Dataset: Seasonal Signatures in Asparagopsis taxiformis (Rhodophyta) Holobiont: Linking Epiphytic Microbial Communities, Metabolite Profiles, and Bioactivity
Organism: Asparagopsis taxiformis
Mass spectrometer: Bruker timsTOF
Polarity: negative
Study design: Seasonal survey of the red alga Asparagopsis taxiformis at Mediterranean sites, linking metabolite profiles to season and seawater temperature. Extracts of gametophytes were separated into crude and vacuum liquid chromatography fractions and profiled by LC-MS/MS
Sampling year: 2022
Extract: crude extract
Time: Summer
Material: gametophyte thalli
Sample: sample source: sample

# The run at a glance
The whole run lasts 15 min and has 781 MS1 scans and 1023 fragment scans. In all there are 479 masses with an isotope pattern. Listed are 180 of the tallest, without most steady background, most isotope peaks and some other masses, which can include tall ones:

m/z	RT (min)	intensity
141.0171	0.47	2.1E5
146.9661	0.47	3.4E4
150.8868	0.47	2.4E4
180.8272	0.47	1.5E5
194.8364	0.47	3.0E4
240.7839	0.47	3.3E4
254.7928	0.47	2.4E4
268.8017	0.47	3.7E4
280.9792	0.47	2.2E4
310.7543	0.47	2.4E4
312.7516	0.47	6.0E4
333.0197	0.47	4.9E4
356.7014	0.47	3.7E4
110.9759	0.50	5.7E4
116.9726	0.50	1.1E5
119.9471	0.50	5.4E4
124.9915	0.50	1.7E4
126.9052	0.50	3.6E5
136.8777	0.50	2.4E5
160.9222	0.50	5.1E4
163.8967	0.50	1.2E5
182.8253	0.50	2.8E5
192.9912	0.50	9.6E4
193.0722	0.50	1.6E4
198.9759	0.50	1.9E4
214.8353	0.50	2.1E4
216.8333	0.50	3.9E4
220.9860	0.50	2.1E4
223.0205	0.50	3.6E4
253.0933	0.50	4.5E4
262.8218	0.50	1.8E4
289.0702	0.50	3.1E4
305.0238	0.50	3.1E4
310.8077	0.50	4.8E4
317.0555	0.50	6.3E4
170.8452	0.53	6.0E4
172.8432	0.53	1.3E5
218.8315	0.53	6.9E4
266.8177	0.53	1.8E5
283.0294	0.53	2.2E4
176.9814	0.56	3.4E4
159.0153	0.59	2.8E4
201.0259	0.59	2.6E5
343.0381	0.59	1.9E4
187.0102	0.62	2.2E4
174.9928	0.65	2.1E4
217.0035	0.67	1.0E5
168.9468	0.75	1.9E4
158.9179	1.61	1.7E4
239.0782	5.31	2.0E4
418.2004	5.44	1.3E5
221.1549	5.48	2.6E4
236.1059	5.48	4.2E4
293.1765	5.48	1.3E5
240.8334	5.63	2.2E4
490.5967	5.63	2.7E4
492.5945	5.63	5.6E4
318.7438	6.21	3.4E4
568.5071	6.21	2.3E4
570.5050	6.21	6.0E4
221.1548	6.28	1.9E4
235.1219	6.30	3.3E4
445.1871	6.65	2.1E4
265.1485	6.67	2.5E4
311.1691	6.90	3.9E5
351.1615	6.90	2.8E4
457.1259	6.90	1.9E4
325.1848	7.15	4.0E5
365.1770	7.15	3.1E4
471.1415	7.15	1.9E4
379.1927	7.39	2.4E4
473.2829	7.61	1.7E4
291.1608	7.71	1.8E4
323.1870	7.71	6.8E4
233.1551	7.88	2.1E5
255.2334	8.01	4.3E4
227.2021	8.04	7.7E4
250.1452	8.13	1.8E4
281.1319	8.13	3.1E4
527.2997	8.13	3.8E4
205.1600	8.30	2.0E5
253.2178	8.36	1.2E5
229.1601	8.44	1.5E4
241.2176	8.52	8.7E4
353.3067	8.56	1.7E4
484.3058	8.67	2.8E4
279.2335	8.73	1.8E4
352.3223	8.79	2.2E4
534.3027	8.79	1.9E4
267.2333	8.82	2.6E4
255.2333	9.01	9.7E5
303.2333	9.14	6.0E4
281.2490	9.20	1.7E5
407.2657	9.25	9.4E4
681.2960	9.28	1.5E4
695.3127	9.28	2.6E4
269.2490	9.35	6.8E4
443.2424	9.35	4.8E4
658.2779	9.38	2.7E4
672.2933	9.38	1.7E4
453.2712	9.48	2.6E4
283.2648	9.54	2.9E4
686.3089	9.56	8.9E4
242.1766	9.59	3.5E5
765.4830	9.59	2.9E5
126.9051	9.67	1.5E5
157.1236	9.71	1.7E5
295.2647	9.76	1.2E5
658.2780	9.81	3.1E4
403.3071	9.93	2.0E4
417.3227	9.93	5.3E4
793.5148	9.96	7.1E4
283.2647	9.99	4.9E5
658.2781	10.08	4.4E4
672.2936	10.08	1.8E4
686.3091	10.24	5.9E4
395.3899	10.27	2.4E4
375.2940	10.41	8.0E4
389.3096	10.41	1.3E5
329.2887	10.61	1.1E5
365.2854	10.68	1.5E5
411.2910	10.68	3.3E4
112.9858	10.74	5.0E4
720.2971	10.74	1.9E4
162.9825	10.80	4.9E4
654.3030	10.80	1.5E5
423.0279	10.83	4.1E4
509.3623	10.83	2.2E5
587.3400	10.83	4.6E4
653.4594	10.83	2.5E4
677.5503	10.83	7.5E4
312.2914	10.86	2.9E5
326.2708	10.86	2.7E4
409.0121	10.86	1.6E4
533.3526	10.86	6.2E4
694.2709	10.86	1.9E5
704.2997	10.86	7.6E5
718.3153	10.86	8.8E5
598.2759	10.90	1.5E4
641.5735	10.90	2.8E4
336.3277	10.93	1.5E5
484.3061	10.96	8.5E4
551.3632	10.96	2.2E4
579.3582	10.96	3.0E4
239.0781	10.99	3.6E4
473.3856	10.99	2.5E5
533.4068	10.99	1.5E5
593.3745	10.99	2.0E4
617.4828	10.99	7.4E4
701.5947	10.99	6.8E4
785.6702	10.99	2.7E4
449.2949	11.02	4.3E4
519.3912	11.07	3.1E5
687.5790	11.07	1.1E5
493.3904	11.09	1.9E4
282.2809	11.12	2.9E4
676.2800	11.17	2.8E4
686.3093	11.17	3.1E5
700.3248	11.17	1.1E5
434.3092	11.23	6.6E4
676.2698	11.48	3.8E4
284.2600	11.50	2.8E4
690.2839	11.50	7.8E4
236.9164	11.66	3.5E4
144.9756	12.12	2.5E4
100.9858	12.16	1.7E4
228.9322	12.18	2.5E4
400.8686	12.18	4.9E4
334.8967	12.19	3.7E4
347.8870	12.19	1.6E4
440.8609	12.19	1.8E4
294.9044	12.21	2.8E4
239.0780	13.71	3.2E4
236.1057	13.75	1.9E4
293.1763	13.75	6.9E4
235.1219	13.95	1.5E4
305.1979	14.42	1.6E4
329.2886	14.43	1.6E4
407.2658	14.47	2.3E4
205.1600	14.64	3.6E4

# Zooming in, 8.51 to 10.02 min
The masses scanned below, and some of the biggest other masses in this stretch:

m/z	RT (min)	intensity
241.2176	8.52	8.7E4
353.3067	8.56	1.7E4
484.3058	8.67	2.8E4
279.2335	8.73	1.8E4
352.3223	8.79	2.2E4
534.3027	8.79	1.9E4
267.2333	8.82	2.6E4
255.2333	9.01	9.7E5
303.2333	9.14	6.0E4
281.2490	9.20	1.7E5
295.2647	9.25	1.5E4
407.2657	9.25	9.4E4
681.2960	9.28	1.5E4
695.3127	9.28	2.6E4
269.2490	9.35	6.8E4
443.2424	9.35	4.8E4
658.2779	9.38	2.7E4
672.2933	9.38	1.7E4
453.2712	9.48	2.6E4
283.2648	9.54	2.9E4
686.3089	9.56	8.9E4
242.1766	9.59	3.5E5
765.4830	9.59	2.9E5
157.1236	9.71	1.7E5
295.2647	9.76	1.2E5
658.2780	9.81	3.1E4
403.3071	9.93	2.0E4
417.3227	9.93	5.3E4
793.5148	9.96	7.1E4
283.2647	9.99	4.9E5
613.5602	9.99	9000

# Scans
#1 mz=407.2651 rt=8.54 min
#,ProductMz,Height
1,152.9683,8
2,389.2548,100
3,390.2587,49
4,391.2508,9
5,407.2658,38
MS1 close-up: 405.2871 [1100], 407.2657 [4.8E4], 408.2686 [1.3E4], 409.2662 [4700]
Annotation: Tentative composition C20H39O8-. This scan alone may not settle the call.
Peak formulas, by exact mass:
  m/z 389.2548 C20H37O7-
  m/z 407.2658 C20H39O8- precursor

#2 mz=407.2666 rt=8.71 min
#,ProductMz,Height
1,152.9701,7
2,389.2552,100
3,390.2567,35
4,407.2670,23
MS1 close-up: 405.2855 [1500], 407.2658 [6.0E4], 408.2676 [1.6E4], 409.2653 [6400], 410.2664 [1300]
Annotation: Tentative composition C20H39O8-. This scan alone may not settle the call.
Peak formulas, by exact mass:
  m/z 389.2552 C20H37O7-
  m/z 407.2670 C20H39O8- precursor

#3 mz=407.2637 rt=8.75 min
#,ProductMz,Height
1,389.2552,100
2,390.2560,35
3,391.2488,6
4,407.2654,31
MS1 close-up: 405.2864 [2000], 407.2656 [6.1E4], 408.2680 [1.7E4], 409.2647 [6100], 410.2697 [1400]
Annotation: Tentative composition C20H39O8-. This scan alone may not settle the call.
Peak formulas, by exact mass:
  m/z 389.2552 C20H37O7-
  m/z 407.2654 C20H39O8- precursor

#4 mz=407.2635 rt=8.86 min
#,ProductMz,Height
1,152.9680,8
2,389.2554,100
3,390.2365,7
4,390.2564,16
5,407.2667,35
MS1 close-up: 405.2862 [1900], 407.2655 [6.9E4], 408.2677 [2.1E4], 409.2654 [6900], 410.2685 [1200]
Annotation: Tentative composition C20H39O8-. This scan alone may not settle the call.
Peak formulas, by exact mass:
  m/z 389.2554 C20H37O7-
  m/z 407.2667 C20H39O8- precursor

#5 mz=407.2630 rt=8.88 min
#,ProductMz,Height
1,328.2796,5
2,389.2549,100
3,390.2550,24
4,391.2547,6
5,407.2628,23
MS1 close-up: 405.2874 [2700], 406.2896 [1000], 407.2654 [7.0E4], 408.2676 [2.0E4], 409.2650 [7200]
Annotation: Tentative composition C24H39O3S-. This scan alone may not settle the call.

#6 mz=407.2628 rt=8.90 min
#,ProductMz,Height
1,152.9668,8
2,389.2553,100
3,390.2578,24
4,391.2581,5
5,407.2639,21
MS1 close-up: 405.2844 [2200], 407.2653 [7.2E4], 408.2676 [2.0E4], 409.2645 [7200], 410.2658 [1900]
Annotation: Tentative composition C24H39O3S-. This scan alone may not settle the call.

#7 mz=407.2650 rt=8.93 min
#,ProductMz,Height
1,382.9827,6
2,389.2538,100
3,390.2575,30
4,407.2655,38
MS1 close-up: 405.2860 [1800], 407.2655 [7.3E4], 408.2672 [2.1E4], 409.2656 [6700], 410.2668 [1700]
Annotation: Tentative composition C20H39O8-.
Peak formulas, by exact mass:
  m/z 389.2538 C20H37O7-
  m/z 407.2655 C20H39O8- precursor

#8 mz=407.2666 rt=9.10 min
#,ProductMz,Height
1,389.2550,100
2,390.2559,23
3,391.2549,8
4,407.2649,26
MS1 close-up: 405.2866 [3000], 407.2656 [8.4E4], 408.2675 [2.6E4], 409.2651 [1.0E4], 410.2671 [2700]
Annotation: Composition C20H39O8-; not identified further. This scan alone may not settle the call.
Peak formulas, by exact mass:
  m/z 389.2550 C20H37O7-
  m/z 407.2649 C20H39O8- precursor

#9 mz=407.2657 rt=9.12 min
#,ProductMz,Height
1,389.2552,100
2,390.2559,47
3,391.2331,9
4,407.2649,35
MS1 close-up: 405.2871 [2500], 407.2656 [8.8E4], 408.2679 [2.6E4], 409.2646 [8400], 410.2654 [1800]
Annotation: Composition C20H39O8-; not identified further. This scan alone may not settle the call.
Peak formulas, by exact mass:
  m/z 389.2552 C20H37O7-
  m/z 391.2331 C19H35O8-
  m/z 407.2649 C20H39O8- precursor

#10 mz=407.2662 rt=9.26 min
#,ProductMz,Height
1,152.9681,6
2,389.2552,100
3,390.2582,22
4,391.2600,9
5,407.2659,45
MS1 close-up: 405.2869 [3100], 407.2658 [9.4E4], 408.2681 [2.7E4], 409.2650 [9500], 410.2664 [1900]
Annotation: Composition C20H39O8-; not identified further. This scan alone may not settle the call.
Peak formulas, by exact mass:
  m/z 389.2552 C20H37O7-
  m/z 407.2659 C20H39O8- precursor

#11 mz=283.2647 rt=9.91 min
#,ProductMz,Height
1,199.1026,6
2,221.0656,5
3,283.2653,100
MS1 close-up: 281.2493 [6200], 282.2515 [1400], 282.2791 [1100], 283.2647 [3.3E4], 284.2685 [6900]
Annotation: Composition C18H35O2-; not identified further. This scan alone may not settle the call.

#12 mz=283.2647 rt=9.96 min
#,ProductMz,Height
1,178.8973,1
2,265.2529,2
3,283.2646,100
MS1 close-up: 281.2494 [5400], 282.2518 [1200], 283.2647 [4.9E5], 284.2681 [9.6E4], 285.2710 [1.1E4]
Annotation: Ion C18H35O2-, likely [M-H]- of C18H36O2; structure open. Likely class: Fatty Acyls. This scan alone may not settle the call.
Peak formulas, by exact mass:
  m/z 265.2529 C18H33O-
  m/z 283.2646 C18H35O2- precursor

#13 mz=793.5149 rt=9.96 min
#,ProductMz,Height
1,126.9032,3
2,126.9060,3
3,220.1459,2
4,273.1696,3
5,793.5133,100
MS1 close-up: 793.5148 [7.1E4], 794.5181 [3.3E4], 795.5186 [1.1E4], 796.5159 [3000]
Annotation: Tentative composition C41H77O12S-. This scan alone may not settle the call.

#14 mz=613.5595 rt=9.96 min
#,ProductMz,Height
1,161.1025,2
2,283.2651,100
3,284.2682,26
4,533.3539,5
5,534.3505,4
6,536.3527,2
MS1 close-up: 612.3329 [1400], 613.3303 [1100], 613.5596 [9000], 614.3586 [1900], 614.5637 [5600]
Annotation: Tentative formulas, best first: C41H73O3-, score 0.38. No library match.

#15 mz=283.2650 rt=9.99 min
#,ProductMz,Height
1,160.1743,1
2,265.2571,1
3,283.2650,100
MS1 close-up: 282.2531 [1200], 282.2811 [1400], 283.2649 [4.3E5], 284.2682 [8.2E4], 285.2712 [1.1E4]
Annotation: Composition C18H35O2-; not identified further. This scan alone may not settle the call.

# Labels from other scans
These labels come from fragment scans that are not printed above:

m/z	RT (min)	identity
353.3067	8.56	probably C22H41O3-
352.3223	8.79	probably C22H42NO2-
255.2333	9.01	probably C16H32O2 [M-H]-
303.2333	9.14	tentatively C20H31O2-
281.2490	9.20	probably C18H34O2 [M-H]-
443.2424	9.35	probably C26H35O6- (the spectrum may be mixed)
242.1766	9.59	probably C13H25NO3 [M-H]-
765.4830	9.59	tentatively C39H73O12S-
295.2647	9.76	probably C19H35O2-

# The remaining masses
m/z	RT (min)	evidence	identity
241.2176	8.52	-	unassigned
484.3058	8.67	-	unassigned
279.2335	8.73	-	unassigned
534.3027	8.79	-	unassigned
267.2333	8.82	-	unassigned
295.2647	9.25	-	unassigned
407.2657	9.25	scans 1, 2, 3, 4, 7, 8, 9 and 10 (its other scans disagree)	tentatively C20H39O8-
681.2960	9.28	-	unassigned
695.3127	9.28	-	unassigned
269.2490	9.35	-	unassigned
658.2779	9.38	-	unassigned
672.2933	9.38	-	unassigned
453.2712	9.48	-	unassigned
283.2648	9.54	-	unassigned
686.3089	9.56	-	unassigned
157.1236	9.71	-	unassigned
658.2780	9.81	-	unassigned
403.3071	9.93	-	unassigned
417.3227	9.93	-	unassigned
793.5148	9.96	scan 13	tentatively C41H77O12S-
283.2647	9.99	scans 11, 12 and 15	probably C18H36O2 [M-H]-
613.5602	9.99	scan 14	unassigned